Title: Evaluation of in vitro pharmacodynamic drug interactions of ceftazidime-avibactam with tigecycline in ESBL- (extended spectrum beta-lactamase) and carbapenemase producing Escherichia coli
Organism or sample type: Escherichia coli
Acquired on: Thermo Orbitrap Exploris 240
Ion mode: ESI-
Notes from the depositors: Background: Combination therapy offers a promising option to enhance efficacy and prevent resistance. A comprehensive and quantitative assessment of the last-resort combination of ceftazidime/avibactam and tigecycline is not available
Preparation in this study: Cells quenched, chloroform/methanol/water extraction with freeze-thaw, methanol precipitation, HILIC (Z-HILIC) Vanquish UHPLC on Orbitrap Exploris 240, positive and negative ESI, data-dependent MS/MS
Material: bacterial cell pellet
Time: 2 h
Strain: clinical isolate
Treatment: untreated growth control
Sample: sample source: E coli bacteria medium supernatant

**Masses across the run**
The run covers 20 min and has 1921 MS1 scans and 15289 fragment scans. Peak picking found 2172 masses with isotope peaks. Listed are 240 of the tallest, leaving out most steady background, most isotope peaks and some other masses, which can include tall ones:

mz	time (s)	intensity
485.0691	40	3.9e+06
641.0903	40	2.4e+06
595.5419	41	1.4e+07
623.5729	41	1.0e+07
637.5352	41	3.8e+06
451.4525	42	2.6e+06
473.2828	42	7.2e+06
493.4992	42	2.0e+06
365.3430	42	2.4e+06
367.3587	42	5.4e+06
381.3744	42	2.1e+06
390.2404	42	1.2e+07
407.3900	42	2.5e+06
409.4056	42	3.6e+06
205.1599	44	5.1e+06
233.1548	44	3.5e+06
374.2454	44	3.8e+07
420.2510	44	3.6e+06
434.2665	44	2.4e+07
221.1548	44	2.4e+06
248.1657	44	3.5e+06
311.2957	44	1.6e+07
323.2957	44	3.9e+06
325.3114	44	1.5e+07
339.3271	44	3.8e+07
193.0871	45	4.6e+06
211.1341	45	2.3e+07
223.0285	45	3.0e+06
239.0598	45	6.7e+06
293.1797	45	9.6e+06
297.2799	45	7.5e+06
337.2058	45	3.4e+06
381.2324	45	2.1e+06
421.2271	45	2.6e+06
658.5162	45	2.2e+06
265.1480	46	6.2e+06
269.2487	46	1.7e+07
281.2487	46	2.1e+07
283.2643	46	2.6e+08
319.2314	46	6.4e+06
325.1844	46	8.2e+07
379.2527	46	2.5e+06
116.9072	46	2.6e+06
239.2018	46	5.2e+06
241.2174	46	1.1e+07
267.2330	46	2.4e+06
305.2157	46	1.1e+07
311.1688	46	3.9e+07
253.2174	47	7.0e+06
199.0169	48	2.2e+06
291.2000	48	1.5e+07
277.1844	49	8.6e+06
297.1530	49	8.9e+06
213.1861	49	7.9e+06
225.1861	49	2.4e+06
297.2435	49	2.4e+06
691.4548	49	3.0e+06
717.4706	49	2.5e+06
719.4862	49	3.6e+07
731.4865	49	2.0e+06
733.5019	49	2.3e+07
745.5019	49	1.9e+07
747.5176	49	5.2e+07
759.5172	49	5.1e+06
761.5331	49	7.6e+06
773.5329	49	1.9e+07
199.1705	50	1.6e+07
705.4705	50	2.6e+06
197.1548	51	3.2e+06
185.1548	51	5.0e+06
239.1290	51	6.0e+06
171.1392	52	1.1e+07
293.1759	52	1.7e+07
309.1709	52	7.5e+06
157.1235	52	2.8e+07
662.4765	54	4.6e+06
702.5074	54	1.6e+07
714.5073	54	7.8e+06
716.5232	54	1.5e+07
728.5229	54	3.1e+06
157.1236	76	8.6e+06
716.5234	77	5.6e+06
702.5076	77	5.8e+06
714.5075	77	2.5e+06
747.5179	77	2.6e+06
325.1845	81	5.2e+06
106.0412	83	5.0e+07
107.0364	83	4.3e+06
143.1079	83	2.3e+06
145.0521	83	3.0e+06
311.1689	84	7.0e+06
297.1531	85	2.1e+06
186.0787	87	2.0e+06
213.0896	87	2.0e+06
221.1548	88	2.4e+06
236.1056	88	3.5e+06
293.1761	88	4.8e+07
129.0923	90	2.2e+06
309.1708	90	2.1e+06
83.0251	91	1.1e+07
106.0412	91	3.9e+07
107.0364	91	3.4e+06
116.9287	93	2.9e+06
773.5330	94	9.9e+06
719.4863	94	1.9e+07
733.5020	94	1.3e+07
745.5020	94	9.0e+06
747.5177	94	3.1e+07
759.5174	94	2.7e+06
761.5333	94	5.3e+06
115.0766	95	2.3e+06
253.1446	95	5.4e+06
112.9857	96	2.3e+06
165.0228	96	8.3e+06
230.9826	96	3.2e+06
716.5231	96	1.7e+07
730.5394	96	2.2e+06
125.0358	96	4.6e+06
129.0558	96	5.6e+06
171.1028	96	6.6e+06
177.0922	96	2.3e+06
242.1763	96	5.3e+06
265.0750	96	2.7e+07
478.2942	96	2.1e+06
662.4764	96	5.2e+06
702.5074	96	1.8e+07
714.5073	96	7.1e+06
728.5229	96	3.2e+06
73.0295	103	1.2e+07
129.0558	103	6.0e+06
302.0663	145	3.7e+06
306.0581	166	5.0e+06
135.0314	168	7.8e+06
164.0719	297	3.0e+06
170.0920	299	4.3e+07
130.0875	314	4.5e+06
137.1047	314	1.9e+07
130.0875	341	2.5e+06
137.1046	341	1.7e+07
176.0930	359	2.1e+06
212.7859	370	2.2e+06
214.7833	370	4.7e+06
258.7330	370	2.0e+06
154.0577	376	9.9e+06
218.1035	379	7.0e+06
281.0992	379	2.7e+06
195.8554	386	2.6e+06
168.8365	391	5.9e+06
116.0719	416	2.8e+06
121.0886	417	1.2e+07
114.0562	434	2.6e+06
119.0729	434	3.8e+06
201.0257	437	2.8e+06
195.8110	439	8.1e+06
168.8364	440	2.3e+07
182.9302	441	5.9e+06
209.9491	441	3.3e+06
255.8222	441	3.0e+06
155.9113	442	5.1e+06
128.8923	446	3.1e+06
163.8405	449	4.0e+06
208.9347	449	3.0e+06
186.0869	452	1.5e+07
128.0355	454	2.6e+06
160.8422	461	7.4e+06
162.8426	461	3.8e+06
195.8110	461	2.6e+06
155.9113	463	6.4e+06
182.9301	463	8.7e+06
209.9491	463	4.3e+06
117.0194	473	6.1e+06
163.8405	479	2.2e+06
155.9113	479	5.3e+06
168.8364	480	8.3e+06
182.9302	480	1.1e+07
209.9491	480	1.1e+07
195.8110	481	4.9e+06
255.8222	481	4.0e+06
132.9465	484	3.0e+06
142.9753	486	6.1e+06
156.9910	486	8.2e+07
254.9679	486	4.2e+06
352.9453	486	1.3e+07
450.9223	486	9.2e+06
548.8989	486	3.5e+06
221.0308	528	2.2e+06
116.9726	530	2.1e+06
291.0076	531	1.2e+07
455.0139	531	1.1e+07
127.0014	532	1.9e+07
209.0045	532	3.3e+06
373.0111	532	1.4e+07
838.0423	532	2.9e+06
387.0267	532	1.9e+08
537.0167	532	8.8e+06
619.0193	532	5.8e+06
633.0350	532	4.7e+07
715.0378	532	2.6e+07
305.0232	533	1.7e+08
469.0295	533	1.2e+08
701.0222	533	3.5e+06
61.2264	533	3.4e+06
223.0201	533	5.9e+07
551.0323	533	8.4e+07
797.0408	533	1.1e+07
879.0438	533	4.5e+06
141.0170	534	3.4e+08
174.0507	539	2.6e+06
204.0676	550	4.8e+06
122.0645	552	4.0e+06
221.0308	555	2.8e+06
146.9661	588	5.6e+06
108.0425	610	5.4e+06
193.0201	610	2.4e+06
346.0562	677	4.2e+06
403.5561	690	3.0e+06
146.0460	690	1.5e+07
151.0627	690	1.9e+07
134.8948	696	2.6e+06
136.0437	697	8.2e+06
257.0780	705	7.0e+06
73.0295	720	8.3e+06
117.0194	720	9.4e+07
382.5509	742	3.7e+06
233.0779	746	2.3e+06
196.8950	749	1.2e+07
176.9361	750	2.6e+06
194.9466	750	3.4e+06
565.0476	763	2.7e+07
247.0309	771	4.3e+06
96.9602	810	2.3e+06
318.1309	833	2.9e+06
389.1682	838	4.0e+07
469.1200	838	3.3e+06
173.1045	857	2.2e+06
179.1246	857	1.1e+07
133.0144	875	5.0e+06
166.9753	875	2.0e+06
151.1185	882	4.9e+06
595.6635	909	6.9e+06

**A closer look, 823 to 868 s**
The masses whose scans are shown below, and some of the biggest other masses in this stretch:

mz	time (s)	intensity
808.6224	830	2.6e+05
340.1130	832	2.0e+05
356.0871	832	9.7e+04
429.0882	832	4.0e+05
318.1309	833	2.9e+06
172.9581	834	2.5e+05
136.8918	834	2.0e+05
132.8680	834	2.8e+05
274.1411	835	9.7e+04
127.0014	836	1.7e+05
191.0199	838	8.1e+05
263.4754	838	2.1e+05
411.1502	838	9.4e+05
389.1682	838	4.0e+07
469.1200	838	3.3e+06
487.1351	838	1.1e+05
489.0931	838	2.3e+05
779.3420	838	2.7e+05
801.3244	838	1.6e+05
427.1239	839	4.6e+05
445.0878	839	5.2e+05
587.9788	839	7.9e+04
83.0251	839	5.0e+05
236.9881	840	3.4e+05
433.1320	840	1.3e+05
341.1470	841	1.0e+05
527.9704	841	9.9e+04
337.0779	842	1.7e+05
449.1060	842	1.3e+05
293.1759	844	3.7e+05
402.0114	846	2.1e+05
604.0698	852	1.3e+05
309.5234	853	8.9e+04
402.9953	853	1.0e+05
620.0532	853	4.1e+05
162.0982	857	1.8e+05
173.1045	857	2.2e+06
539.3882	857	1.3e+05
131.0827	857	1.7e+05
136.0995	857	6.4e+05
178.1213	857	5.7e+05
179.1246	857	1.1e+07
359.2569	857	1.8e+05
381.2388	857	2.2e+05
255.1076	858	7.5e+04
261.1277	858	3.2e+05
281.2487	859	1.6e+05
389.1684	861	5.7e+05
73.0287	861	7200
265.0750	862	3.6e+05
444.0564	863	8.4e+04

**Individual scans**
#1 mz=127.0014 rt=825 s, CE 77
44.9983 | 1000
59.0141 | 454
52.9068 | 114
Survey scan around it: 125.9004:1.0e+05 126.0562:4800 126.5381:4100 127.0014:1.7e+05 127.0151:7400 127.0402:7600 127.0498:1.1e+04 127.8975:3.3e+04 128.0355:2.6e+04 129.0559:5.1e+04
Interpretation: Probably not a sample metabolite as such: salt cluster ion, C3H4O4Na-. A better scan would help confirm this. Confidence 0.95.

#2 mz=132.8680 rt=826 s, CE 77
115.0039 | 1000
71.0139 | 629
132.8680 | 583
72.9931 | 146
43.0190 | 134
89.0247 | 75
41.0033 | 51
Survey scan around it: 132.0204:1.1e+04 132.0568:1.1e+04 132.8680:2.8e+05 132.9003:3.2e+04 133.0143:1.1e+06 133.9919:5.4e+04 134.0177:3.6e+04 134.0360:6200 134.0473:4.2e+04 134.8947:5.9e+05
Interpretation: No confident formula. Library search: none. The spectrum may be mixed.

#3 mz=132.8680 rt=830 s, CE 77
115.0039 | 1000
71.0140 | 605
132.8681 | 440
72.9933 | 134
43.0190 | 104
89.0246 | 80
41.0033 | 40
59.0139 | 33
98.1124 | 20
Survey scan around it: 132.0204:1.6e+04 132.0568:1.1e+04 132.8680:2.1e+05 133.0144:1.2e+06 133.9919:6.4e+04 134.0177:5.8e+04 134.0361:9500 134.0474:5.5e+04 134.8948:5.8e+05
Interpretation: No confident formula. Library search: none. The spectrum may be mixed.

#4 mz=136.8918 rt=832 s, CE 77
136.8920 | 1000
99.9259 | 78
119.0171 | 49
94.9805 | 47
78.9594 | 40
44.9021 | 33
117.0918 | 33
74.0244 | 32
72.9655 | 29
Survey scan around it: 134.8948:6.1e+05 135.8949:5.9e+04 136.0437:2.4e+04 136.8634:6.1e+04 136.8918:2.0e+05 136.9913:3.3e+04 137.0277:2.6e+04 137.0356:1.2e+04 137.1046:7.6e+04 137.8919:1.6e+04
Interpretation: Reads as inorganic or metal-containing ion. Confidence 0.80. The spectrum may be mixed.

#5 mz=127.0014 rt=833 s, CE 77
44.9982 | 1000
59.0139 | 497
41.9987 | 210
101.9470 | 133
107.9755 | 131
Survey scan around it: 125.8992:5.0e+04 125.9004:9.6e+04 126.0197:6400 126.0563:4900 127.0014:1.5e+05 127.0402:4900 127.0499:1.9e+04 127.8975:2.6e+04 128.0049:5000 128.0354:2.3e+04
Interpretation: Probably not a sample metabolite as such: salt cluster ion, C3H4O4Na-. Confidence 0.97.

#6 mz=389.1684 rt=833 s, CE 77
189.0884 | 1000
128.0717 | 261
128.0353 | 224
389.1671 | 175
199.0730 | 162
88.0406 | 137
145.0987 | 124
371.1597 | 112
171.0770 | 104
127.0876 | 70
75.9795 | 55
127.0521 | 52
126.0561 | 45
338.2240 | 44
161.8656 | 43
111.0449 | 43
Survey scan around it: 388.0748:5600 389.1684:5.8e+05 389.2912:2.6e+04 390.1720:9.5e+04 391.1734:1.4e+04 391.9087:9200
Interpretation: [M-H]- of C15H26N4O8; probably alanyl-gamma-glutamyl-meso-diaminopimelic acid, CC(N)C(=O)NC(CCC(=O)NC(CCCC(N)C(=O)O)C(=O)O)C(=O)O or a near isomer. Confidence 0.75.
Assigned peaks:
- 389.1671 = C15H25N4O8- (precursor)
- 199.0730 = C8H11N2O4-
- 189.0884 = C7H13N2O4-
- 171.0770 = C7H11N2O3-
- 145.0987 = C6H13N2O2-
- 128.0717 = C6H10NO2-
- 128.0353 = C5H6NO3-
- 127.0876 = C6H11N2O-
- 127.0521 = C5H7N2O2-
- 126.0561 = C6H8NO2-
- 111.0449 = C6H7O2-
- 88.0406 = C3H6NO2-

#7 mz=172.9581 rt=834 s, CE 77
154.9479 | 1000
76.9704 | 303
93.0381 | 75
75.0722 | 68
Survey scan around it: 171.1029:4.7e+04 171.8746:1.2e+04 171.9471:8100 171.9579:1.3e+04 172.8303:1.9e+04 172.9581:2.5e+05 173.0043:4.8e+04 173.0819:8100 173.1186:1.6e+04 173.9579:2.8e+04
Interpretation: Composition C2H5O5S2-; not identified further. A better scan would help confirm this. Confidence 0.92.
Assigned peaks:
- 154.9479 = C2H3O4S2- (H2O lost)
- 76.9704 = CHO2S- (CH4O3S lost)

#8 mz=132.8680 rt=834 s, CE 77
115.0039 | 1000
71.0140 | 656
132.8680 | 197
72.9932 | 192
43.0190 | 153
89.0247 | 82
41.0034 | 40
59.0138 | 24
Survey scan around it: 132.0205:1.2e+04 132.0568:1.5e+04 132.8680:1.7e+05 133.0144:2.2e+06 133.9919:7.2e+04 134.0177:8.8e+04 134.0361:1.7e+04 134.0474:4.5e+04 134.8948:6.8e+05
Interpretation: No confident formula. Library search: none. The spectrum may be mixed.

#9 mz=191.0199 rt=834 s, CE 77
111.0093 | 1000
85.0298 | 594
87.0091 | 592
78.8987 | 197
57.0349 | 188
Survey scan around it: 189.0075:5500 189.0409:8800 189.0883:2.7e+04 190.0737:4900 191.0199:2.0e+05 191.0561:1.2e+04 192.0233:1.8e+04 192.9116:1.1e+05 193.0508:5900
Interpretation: [M-H]- of C6H8O7; probably Citric acid, O=C(O)CC(O)(CC(=O)O)C(=O)O or a near isomer. Confidence 0.90.
Candidates for C6H8O7 [M-H]-, with the chance of each:
- Citric acid, O=C(O)CC(O)(CC(=O)O)C(=O)O (48%)
- 2-(dioxiran-3-ylmethyl)-2-hydroxybutanedioic acid, O=C(O)CC(O)(CC1OO1)C(=O)O (6%)
- Glucaro-1,4-lactone, O=C1OC(C(O)C(=O)O)C(O)C1O (4%)
- none of these (42%)
Assigned peaks:
- 111.0093 = C5H3O3- (CH4O4 lost)
- 87.0091 = C3H3O3-
- 85.0298 = C4H5O2-
- 57.0349 = C3H5O-

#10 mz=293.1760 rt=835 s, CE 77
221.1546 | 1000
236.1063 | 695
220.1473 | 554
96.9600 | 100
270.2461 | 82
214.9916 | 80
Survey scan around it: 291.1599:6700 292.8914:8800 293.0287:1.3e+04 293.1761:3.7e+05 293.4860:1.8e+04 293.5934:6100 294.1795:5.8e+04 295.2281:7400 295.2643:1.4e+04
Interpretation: Ranked ion formulas (unconfirmed): C17H25O4-, score 0.90. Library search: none.

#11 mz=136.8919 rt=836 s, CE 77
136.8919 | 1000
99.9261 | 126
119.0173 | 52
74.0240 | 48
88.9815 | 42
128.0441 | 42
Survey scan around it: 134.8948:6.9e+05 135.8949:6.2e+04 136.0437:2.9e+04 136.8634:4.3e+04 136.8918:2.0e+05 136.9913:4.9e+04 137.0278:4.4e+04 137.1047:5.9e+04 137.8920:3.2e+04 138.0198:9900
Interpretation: Reads as inorganic or metal-containing ion. A better scan would help confirm this. Confidence 0.78. The spectrum may be mixed.

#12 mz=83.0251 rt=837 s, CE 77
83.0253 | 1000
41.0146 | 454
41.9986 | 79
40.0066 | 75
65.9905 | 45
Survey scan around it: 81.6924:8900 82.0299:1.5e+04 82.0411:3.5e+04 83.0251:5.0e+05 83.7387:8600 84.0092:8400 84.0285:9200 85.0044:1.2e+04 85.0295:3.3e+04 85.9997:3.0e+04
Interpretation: Ion C3H3N2O-, likely [M-H]- of C3H4N2O; structure open. Confidence 0.95.
Candidates for C3H4N2O [M-H]-, with the chance of each:
- N-cyanoacetamide, CC(=O)NC#N (30%)
- none of these (70%)
Assigned peaks:
- 83.0253 = C3H3N2O- (precursor)
- 41.9986 = CNO- (C2H3N lost)

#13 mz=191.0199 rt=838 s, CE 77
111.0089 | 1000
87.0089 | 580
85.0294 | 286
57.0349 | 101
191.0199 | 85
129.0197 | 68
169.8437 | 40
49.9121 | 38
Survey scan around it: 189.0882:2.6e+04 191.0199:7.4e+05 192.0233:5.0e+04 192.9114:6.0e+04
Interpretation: C6H8O7, seen as [M-H]-. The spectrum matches Citric acid, O=C(O)CC(O)(CC(=O)O)C(=O)O (MSI level 2). Class: Organic acids and derivatives / Carboxylic acids and derivatives.
Assigned peaks:
- 191.0199 = C6H7O7- (precursor)
- 129.0197 = C5H5O4- (CH2O3 lost)
- 111.0089 = C5H3O3- (CH4O4 lost)
- 87.0089 = C3H3O3-
- 85.0294 = C4H5O2-
- 57.0349 = C3H5O-

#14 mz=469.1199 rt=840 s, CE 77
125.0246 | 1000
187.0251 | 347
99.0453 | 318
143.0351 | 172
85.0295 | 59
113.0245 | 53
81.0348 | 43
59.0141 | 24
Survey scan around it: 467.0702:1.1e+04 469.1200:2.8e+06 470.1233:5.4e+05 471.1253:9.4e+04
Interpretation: Ion formula probably C17H25O15-. Confidence 0.81. Class: Organooxygen compounds.
Assigned peaks:
- 187.0251 = C7H7O6-
- 143.0351 = C6H7O4-
- 125.0246 = C6H5O3-
- 113.0245 = C5H5O3-
- 99.0453 = C5H7O2-
- 85.0295 = C4H5O2-
- 81.0348 = C5H5O-

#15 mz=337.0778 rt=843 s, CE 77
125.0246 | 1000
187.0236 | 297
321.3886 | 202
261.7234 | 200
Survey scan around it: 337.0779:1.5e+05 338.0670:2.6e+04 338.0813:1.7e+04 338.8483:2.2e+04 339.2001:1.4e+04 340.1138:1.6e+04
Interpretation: Composition C12H17O11-; not identified further. Confidence 0.93.
Assigned peaks:
- 125.0246 = C6H5O3-

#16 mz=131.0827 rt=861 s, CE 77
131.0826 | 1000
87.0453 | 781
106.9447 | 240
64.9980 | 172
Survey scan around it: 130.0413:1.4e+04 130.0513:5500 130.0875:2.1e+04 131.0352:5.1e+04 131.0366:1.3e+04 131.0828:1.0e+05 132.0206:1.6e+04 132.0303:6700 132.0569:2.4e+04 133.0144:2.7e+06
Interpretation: Ion C5H11N2O2-, likely [M-H]- of C5H12N2O2; structure open. Confidence 0.88.
Candidates for C5H12N2O2 [M-H]-, with the chance of each:
- Ornithine, NCCCC(N)C(=O)O (11%)
- none of these (89%)
Assigned peaks:
- 131.0826 = C5H11N2O2- (precursor)
- 87.0453 = C4H7O2- (CH4N2 lost)

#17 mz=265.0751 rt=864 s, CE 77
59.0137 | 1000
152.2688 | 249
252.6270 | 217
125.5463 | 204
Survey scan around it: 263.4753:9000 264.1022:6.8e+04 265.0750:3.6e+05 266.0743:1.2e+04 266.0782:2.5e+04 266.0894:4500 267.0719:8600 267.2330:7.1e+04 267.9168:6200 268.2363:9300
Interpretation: Ion formula probably C10H17O6S-. A better scan would help confirm this. Confidence 0.88.
Assigned peaks:
- 59.0137 = C2H3O2-

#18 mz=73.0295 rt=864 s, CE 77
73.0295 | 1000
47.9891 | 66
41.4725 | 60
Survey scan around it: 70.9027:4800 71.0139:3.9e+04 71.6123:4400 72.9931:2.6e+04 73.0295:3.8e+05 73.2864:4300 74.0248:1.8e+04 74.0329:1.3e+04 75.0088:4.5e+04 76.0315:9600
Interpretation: Composition C3H5O2-; not identified further. A better scan would help confirm this.

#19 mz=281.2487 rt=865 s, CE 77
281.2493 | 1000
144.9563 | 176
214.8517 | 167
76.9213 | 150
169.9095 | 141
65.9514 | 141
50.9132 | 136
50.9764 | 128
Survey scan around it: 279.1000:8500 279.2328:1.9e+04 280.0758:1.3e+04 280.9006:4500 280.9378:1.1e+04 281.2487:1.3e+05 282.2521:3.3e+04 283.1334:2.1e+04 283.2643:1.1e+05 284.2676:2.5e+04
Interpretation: Ion formula probably C18H33O2-. Some main peaks are unassigned, so the spectrum may be mixed.

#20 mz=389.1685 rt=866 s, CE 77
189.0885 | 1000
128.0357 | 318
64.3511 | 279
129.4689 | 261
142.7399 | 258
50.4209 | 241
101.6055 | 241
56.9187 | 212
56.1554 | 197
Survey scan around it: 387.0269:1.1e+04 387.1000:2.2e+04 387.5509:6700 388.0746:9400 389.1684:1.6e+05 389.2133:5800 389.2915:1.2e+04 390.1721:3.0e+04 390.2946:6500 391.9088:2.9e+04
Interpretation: Ion formula probably C15H25N4O8-. A better scan would help confirm this. Some main peaks are unassigned, so the spectrum may be mixed.

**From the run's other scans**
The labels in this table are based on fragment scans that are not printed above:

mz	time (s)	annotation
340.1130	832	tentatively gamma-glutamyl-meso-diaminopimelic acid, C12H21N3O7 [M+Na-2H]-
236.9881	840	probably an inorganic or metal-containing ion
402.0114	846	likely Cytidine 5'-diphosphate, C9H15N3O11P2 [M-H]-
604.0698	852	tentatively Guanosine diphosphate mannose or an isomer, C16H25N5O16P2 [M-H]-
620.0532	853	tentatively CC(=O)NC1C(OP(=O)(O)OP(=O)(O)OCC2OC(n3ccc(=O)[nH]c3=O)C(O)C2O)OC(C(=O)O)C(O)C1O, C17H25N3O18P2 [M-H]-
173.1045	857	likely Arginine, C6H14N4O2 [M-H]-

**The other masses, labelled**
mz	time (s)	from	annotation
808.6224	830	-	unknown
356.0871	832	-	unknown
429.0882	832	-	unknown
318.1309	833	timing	probably [M-H]- of the molecule that gives 340.1130 (tentatively gamma-glutamyl-meso-diaminopimelic acid)
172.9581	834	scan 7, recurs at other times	probably C2H5O5S2- (perhaps background, or a peak's tail)
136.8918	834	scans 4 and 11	probably an inorganic or metal-containing ion
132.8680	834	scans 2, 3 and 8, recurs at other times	unknown (perhaps background, or a peak's tail)
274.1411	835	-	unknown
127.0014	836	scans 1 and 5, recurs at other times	probably a salt cluster ion (perhaps background, or a peak's tail)
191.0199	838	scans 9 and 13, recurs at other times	likely Citric acid or an isomer, C6H8O7 [M-H]- (perhaps background, or a peak's tail)
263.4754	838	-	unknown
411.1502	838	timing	probably [M+Na-2H]- of the molecule that gives 389.1682 (C15H26N4O8)
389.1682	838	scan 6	likely alanyl-gamma-glutamyl-meso-diaminopimelic acid or an isomer, C15H26N4O8 [M-H]-
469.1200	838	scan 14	tentatively C17H25O15-
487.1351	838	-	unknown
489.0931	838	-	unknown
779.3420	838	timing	probably [2M-H]- of the molecule that gives 389.1682 (C15H26N4O8)
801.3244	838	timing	probably [2M+Na-2H]- of the molecule that gives 389.1682 (C15H26N4O8)
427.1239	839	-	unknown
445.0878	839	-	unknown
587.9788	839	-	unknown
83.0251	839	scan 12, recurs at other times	probably C3H4N2O [M-H]- (perhaps background, or a peak's tail)
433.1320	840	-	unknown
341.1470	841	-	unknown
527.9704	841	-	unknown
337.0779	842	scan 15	C12H17O11-
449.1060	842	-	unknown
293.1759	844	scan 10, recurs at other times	unknown (perhaps background, or a peak's tail)
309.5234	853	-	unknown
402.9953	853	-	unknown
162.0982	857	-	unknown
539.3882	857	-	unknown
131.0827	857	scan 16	probably C5H12N2O2 [M-H]-
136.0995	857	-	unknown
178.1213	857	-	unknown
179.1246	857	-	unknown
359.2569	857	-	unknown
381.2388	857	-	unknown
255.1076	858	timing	probably [M-H+CH3COONa]- of the molecule that gives 173.1045 (likely Arginine)
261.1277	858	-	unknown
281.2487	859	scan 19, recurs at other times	tentatively C18H33O2- (the spectrum may be mixed) (perhaps background, or a peak's tail)
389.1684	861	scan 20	tentatively C15H25N4O8- (the spectrum may be mixed)
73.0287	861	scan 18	probably C3H5O2-
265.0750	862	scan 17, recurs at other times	tentatively C10H17O6S- (perhaps background, or a peak's tail)
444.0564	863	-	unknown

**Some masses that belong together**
- At 832 s, 2 masses probably come from one molecule, tentatively gamma-glutamyl-meso-diaminopimelic acid (C12H21N3O7): 340.1130 [M+Na-2H]- and 318.1309 [M-H]-.
- At 838 s, 4 masses probably come from one molecule, likely alanyl-gamma-glutamyl-meso-diaminopimelic acid or an isomer (C15H26N4O8): 389.1682 [M-H]-, 411.1502 [M+Na-2H]-, 779.3420 [2M-H]- and 801.3244 [2M+Na-2H]-.
- At 857 s, 2 masses probably come from one molecule, likely Arginine (C6H14N4O2): 173.1045 [M-H]- and 255.1076 [M-H+CH3COONa]-.